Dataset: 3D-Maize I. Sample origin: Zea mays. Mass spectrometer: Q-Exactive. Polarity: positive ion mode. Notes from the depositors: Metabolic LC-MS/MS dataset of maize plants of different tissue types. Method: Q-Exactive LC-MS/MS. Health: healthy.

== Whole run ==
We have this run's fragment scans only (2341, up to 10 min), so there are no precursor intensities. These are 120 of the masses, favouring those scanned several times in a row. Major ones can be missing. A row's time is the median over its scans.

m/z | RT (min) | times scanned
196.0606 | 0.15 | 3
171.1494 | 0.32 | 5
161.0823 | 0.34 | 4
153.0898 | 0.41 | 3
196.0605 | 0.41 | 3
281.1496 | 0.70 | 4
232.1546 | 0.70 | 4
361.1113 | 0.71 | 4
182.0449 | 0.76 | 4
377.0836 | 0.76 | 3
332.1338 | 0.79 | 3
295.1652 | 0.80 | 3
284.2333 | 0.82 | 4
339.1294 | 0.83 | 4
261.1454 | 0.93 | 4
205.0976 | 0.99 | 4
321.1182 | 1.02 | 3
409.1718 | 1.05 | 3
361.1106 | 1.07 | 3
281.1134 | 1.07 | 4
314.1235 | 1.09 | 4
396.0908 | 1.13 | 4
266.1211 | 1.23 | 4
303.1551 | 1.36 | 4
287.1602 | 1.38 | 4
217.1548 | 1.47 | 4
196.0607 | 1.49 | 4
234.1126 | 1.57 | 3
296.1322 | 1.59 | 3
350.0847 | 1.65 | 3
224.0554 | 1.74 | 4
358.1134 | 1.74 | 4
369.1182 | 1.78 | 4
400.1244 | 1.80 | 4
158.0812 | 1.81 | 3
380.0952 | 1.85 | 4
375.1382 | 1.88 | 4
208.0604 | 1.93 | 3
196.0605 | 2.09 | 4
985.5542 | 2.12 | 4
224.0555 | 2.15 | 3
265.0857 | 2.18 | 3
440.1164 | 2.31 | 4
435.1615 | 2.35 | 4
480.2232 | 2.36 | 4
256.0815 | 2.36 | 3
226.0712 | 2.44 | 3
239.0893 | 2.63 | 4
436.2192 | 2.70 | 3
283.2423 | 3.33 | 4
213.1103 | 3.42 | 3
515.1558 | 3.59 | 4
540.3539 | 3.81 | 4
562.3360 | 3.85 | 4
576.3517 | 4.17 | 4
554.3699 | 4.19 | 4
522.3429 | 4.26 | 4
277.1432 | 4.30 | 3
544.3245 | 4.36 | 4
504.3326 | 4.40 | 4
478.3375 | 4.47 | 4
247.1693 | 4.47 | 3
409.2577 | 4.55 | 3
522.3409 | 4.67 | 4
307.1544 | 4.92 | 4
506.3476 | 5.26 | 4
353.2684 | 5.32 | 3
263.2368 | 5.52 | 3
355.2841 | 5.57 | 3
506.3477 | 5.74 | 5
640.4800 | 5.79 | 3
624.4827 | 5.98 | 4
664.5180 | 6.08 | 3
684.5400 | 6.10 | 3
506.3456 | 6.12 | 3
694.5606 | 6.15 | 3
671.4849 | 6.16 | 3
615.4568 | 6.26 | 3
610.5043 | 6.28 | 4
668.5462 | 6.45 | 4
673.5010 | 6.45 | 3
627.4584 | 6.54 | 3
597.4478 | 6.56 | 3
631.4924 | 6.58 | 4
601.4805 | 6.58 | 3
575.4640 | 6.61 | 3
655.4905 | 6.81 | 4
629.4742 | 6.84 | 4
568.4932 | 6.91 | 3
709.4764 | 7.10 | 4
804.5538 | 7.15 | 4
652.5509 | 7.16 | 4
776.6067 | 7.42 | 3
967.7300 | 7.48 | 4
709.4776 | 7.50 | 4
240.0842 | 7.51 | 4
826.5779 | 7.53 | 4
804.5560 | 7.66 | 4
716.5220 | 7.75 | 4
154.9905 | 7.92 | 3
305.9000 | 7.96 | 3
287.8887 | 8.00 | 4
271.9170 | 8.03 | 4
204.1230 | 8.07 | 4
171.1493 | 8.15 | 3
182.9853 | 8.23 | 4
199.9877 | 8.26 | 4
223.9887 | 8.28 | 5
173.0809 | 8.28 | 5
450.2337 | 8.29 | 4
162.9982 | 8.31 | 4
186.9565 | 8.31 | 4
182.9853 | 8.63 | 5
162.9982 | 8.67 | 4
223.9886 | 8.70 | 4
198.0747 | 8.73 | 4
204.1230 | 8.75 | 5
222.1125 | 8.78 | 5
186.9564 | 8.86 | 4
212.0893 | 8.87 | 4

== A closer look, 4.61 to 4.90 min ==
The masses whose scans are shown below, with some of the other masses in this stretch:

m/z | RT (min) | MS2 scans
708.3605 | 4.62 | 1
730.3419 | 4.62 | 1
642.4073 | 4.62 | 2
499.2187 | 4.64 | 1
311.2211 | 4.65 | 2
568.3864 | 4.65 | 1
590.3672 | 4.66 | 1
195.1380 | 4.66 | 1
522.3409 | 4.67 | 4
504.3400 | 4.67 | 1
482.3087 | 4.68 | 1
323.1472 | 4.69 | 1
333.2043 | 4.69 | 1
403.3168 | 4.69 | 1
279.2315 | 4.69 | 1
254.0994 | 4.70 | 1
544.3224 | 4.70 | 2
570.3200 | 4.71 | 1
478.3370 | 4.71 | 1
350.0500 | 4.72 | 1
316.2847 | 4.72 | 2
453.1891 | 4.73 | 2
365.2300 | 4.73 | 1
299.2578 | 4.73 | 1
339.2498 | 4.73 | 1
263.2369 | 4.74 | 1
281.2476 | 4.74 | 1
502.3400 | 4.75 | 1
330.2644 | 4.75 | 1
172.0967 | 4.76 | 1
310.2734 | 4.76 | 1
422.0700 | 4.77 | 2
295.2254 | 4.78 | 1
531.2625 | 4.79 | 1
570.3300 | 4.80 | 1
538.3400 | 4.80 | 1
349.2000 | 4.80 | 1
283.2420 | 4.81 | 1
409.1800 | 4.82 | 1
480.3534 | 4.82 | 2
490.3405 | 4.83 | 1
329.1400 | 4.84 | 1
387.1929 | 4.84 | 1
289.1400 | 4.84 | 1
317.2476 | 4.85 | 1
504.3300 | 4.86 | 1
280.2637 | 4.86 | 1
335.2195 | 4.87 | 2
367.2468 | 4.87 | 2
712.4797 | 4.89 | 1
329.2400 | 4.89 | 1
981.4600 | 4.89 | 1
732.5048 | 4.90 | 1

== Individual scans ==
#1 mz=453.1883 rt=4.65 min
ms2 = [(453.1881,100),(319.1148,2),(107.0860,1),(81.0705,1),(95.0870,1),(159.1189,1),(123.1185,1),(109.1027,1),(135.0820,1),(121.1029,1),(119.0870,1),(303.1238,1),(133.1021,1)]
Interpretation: C24H30NaO7+; most likely C24H30O7 as [M+Na]+. No structure assigned. (p = 0.84).
Assigned peaks:
  453.1881 precursor
  319.1148 C15H20NaO6+
  303.1238 C17H19O5+
  133.1021 C10H13+
  107.0860 C8H11+
  81.0705 C6H9+

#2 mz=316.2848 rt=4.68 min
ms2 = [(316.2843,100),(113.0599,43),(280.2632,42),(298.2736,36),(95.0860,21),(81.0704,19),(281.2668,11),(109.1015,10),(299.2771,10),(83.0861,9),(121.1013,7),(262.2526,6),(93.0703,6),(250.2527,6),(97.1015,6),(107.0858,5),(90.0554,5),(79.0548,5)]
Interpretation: The ion is C18H38NO3+. (p = 0.96).
Assigned peaks:
  316.2843 precursor
  298.2736 C18H36NO2+ (loss of H2O)
  280.2632 C18H34NO+ (loss of 2 H2O)
  262.2526 C18H32N+ (loss of 3 H2O)
  250.2527 C17H32N+
  113.0599 C6H9O2+
  109.1015 C8H13+
  107.0858 C8H11+
  97.1015 C7H13+
  95.0860 C7H11+
  93.0703 C7H9+
  90.0554 C3H8NO2+
  83.0861 C6H11+
  81.0704 C6H9+
  79.0548 C6H7+

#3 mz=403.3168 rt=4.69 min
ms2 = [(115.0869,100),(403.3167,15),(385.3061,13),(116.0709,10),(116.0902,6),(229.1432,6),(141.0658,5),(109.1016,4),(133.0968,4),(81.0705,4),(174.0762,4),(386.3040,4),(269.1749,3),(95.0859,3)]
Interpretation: C21H43N2O5+; most likely C21H42N2O5 as [M+H]+. No structure assigned. (p = 0.92). Class: Carboxylic acids and derivatives.
Structure candidates for C21H42N2O5 [M+H]+, most likely first:
  CCCCCCCCCCCCCC(O)C(O)C(=O)NC(CCCN)C(=O)O (in silico) (0.13)
  NCCCC(NC(=O)CC(O)CCCCCCCCCCCCCO)C(=O)O (in silico) (0.07)
  none of these (0.80)
Assigned peaks:
  403.3167 precursor
  385.3061 C21H41N2O4+ (loss of H2O)
  229.1432 C12H21O4+
  141.0658 C6H9N2O2+
  133.0968 C5H13N2O2+
  116.0709 C5H10NO2+
  115.0869 C5H11N2O+
  109.1016 C8H13+
  81.0705 C6H9+

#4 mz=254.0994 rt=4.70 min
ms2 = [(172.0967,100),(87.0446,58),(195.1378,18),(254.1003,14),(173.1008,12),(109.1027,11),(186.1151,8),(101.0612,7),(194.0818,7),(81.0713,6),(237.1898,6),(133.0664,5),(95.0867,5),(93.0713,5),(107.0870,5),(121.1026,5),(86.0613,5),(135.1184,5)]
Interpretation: C10H17NNaO5+; most likely C10H17NO5 as [M+Na]+. No structure assigned. (p = 0.91). Class: Carboxylic acids and derivatives. This ion alone may not settle the call.
Assigned peaks:
  254.1003 precursor
  194.0818 C10H12NO3+
  172.0967 C8H14NO3+ (loss of C2H3NaO2)
  95.0867 C7H11+
  87.0446 C4H7O2+

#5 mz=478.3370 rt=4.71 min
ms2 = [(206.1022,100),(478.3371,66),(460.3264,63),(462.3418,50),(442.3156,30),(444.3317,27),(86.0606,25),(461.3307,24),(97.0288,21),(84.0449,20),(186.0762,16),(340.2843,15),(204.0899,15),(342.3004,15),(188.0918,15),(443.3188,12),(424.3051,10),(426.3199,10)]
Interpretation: C24H48NO8+; most likely C24H47NO8 as [M+H]+. No structure assigned. (p = 0.92).
Assigned peaks:
  478.3371 precursor
  460.3264 C24H46NO7+ (loss of H2O)
  442.3156 C24H44NO6+ (loss of 2 H2O)
  424.3051 C24H42NO5+ (loss of 3 H2O)
  342.3004 C20H40NO3+
  340.2843 C20H38NO3+
  206.1022 C8H16NO5+
  188.0918 C8H14NO4+
  186.0762 C8H12NO4+
  97.0288 C5H5O2+
  86.0606 C4H8NO+
  84.0449 C4H6NO+

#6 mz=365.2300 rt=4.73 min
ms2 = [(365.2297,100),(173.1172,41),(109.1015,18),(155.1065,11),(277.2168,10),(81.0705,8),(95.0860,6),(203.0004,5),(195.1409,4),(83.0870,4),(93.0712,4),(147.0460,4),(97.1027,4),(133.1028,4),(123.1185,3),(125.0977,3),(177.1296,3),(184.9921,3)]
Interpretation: C19H34NaO5+; most likely C19H34O5 as [M+Na]+. No structure assigned. This ion alone may not settle the call. (p = 0.92).
Assigned peaks:
  365.2297 precursor
  277.2168 C18H29O2+
  173.1172 C9H17O3+
  155.1065 C9H15O2+
  109.1015 C8H13+
  95.0860 C7H11+
  81.0705 C6H9+

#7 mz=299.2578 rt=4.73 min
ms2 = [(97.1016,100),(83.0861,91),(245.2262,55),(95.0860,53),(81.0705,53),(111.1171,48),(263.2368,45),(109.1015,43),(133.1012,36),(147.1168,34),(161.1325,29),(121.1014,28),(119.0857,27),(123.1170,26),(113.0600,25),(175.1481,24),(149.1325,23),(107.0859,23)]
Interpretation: The ion is C18H35O3+. (p = 1.00).
Assigned peaks:
  263.2368 C18H31O+ (loss of 2 H2O)
  245.2262 C18H29+ (loss of 3 H2O)
  161.1325 C12H17+
  149.1325 C11H17+
  147.1168 C11H15+
  133.1012 C10H13+
  119.0857 C9H11+
  113.0600 C6H9O2+
  111.1171 C8H15+
  109.1015 C8H13+
  107.0859 C8H11+
  97.1016 C7H13+
  95.0860 C7H11+
  83.0861 C6H11+
  81.0705 C6H9+

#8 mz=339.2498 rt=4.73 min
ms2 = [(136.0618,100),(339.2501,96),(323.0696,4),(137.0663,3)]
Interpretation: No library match. Tentative formulas, best first: C16H31N6O2+ 0.10. By mass alone: 136.0618 C5H6N5+.

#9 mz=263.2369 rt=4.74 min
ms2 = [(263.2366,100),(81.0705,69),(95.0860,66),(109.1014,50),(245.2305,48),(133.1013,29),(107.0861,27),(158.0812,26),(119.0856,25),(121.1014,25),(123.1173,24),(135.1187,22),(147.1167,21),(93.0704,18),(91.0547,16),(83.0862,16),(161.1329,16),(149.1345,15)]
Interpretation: The ion is C18H31O+. (p = 1.00). Class: Fatty Acyls.
Assigned peaks:
  263.2366 precursor
  161.1329 C12H17+
  147.1167 C11H15+
  133.1013 C10H13+
  119.0856 C9H11+
  109.1014 C8H13+
  107.0861 C8H11+
  95.0860 C7H11+
  93.0704 C7H9+
  91.0547 C7H7+
  83.0862 C6H11+
  81.0705 C6H9+

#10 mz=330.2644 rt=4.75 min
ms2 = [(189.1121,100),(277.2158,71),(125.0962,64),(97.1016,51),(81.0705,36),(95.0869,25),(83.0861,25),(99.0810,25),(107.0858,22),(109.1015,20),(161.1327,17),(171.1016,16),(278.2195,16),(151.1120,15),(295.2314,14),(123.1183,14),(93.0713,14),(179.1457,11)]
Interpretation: C18H36NO4+; most likely C18H32O4 as [M+NH4]+. No structure assigned. (p = 0.97). Class: Fatty Acyls.
Assigned peaks:
  277.2158 C18H29O2+ (loss of 2 H2O + NH3)
  189.1121 C9H17O4+
  171.1016 C9H15O3+
  161.1327 C12H17+
  151.1120 C10H15O+
  125.0962 C8H13O+
  109.1015 C8H13+
  107.0858 C8H11+
  99.0810 C6H11O+
  97.1016 C7H13+
  83.0861 C6H11+
  81.0705 C6H9+

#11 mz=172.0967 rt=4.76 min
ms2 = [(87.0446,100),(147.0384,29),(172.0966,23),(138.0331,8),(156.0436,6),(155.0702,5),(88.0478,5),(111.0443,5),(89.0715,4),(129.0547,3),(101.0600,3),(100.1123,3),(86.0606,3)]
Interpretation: The ion is C8H14NO3+. (p = 0.99).
Assigned peaks:
  172.0966 precursor
  155.0702 C8H11O3+ (loss of NH3)
  111.0443 C6H7O2+ (loss of C2H7NO)
  87.0446 C4H7O2+ (loss of C4H7NO)

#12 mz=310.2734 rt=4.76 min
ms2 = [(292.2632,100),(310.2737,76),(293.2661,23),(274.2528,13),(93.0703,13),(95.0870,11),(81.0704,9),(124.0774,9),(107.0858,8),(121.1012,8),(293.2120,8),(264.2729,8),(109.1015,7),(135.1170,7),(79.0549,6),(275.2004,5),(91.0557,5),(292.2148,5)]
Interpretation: The ion is C19H36NO2+. (p = 0.99).
Assigned peaks:
  310.2737 precursor
  292.2632 C19H34NO+ (loss of H2O)
  274.2528 C19H32N+ (loss of 2 H2O)
  135.1170 C10H15+
  109.1015 C8H13+
  107.0858 C8H11+
  93.0703 C7H9+
  81.0704 C6H9+
  79.0549 C6H7+

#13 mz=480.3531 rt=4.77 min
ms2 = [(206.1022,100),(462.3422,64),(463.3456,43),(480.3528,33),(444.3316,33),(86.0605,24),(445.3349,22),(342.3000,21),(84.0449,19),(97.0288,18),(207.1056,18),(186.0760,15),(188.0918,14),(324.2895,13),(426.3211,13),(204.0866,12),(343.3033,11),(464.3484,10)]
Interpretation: C24H50NO8+; most likely C24H49NO8 as [M+H]+. No structure assigned. (p = 0.96).
Assigned peaks:
  480.3528 precursor
  462.3422 C24H48NO7+ (loss of H2O)
  444.3316 C24H46NO6+ (loss of 2 H2O)
  426.3211 C24H44NO5+ (loss of 3 H2O)
  342.3000 C20H40NO3+
  206.1022 C8H16NO5+
  204.0866 C8H14NO5+
  188.0918 C8H14NO4+
  186.0760 C8H12NO4+
  97.0288 C5H5O2+
  86.0605 C4H8NO+
  84.0449 C4H6NO+

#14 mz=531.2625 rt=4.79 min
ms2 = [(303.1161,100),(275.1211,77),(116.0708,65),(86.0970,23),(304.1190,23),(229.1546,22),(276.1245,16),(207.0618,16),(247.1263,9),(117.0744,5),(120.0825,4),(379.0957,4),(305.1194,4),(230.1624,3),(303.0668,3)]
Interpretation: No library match. No formula scored well. By mass alone: 116.0708 C5H10NO2+, 86.0970 C5H12N+.

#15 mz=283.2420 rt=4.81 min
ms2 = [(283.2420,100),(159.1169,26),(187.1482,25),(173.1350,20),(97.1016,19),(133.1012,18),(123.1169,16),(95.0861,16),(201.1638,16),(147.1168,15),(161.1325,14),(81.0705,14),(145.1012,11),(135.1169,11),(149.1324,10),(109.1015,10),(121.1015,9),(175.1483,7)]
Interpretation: The ion is C21H31+. (p = 0.95).
Structure candidates for C21H34O2 [M+H-2H2O]+, most likely first:
  C=CC1CCC2C3C(O)CC4CC(O)CCC4(C)C3CCC12C (0.08)
  C=CC1CCC2C3CCC4CC(O)CCC4(C)C3CC(O)C12C (0.08)
  none of these (0.84)
Assigned peaks:
  283.2420 precursor
  201.1638 C15H21+ (loss of C6H10)
  187.1482 C14H19+ (loss of C7H12)
  175.1483 C13H19+
  161.1325 C12H17+
  159.1169 C12H15+
  149.1324 C11H17+
  147.1168 C11H15+
  145.1012 C11H13+
  135.1169 C10H15+
  133.1012 C10H13+
  109.1015 C8H13+
  97.1016 C7H13+
  95.0861 C7H11+
  81.0705 C6H9+

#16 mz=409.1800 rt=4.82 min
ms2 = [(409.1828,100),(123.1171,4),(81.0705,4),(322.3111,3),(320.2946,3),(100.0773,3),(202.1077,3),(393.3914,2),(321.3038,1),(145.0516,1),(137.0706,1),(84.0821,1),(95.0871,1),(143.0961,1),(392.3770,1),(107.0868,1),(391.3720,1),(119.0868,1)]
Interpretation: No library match. No formula scored well. By mass alone: 81.0705 C6H9+.

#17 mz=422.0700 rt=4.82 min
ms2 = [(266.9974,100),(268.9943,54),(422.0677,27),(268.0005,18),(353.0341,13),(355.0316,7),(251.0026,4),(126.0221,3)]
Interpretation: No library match. No formula scored well.

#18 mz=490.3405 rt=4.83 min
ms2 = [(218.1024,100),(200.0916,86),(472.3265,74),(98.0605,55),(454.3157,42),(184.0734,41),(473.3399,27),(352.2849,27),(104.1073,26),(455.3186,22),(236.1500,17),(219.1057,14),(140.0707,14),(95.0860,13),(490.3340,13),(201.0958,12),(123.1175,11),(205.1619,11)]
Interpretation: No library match. No formula scored well. By mass alone: 140.0707 C7H10NO2+, 104.1073 C5H14NO+, 98.0605 C5H8NO+, 95.0860 C7H11+.

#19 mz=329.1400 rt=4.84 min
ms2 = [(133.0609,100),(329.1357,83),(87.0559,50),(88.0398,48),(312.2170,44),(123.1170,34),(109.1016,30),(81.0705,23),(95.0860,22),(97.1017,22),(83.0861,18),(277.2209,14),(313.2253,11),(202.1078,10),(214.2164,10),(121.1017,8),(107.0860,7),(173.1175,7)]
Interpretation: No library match. No formula scored well. By mass alone: 173.1175 C9H17O3+, 109.1016 C8H13+, 107.0860 C8H11+, 97.1017 C7H13+, 95.0860 C7H11+, 88.0398 C3H6NO2+, 87.0559 C3H7N2O+, 83.0861 C6H11+, 81.0705 C6H9+.

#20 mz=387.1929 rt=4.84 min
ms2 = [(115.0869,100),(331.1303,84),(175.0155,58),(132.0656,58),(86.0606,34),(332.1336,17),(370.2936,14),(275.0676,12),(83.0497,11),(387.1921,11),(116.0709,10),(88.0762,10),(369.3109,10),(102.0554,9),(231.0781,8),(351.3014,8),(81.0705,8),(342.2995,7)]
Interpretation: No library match. No formula scored well. Precursor loses C4H8 to 331.1303. By mass alone: 132.0656 C5H10NO3+, 116.0709 C5H10NO2+, 115.0869 C5H11N2O+, 102.0554 C4H8NO2+, 88.0762 C4H10NO+, 86.0606 C4H8NO+, 83.0497 C5H7O+, 81.0705 C6H9+.

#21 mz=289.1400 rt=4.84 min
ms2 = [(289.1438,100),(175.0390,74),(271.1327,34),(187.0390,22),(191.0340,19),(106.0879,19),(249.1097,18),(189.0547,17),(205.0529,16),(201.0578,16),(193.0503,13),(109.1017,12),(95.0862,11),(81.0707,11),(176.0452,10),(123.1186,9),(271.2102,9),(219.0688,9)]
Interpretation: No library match. No formula scored well. By mass alone: 109.1017 C8H13+, 95.0862 C7H11+, 81.0707 C6H9+.

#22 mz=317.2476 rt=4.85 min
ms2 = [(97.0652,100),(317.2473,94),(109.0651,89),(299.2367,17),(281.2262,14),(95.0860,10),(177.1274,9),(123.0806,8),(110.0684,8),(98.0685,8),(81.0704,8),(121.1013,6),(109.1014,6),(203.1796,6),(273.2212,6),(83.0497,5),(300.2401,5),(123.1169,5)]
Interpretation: C21H33O2+; most likely C21H32O2 as [M+H]+. No structure assigned. (p = 0.98). Class: Steroids and steroid derivatives.
Structure candidates for C21H32O2 [M+H]+, most likely first:
  20-hydroxypregn-4-en-3-one, CC(O)C1CCC2C3CCC4=CC(=O)CCC4(C)C3CCC12C (0.41)
  Calusterone, CC1CC2=CC(=O)CCC2(C)C2CCC3(C)C(CCC3(C)O)C12 (0.07)
  CC1CC2=CC(=O)CCC2(C)C2CCC3(C)C(O)CCC3C12C (0.04)
  none of these (0.48)
Assigned peaks:
  317.2473 precursor
  299.2367 C21H31O+ (loss of H2O)
  281.2262 C21H29+ (loss of 2 H2O)
  273.2212 C19H29O+ (loss of C2H4O)
  203.1796 C15H23+
  177.1274 C12H17O+
  123.0806 C8H11O+
  109.1014 C8H13+
  109.0651 C7H9O+
  97.0652 C6H9O+
  95.0860 C7H11+
  83.0497 C5H7O+
  81.0704 C6H9+

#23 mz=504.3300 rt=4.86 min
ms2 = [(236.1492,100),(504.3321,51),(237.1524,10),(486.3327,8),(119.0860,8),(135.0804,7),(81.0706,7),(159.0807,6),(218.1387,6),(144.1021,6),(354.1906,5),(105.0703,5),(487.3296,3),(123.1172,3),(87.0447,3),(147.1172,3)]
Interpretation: The ion is C29H46NO6+. (p = 0.96).
Assigned peaks:
  504.3321 precursor
  354.1906 C18H28NO6+
  236.1492 C10H22NO5+
  218.1387 C10H20NO4+
  159.0807 C11H11O+
  144.1021 C7H14NO2+
  135.0804 C9H11O+
  119.0860 C9H11+
  105.0703 C8H9+
  81.0706 C6H9+

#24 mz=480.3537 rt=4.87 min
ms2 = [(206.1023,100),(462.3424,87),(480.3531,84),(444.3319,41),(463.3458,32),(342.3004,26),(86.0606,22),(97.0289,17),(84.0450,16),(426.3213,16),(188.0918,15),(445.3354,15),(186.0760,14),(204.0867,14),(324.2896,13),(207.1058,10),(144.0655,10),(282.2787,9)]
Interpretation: C24H50NO8+; most likely C24H49NO8 as [M+H]+. No structure assigned. (p = 0.97).
Assigned peaks:
  480.3531 precursor
  462.3424 C24H48NO7+ (loss of H2O)
  444.3319 C24H46NO6+ (loss of 2 H2O)
  426.3213 C24H44NO5+ (loss of 3 H2O)
  342.3004 C20H40NO3+
  282.2787 C18H36NO+
  206.1023 C8H16NO5+
  204.0867 C8H14NO5+
  188.0918 C8H14NO4+
  186.0760 C8H12NO4+
  144.0655 C6H10NO3+
  97.0289 C5H5O2+
  86.0606 C4H8NO+
  84.0450 C4H6NO+

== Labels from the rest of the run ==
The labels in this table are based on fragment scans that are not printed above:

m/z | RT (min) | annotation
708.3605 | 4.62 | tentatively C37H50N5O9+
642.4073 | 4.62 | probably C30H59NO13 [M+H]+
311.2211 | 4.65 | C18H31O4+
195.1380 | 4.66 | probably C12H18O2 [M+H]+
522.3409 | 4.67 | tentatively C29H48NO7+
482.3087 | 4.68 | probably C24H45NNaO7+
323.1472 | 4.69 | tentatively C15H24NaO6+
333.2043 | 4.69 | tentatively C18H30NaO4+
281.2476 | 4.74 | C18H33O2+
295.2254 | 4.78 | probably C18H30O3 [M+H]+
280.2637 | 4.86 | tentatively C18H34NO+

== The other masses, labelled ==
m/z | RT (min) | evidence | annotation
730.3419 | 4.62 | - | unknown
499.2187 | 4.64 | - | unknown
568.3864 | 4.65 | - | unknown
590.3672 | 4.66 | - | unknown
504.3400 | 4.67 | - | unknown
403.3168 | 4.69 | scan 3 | probably C21H42N2O5 [M+H]+
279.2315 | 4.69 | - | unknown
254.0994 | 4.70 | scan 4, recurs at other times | probably C10H17NO5 [M+Na]+ (perhaps background, or a peak's tail)
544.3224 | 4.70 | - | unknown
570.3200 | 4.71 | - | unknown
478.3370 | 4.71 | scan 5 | probably C24H47NO8 [M+H]+
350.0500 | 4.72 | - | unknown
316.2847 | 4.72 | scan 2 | C18H38NO3+
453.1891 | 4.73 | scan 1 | probably C24H30O7 [M+Na]+
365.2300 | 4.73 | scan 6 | probably C19H34O5 [M+Na]+
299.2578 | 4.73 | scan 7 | C18H35O3+
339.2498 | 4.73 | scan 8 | unknown
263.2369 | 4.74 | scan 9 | C18H31O+
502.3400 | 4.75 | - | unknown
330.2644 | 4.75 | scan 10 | probably C18H32O4 [M+NH4]+
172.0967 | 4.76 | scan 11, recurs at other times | C8H14NO3+ (perhaps background, or a peak's tail)
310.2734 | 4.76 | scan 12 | C19H36NO2+
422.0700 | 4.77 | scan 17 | unknown
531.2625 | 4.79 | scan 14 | unknown
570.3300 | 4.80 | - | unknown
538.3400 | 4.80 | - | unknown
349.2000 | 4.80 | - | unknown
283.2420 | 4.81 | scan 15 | C21H31+
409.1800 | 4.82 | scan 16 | unknown
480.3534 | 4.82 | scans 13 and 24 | probably C24H49NO8 [M+H]+
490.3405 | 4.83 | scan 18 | unknown
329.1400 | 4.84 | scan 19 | unknown
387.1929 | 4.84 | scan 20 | unknown
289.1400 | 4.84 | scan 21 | unknown
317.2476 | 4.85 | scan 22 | probably C21H32O2 [M+H]+
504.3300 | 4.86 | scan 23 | C29H46NO6+
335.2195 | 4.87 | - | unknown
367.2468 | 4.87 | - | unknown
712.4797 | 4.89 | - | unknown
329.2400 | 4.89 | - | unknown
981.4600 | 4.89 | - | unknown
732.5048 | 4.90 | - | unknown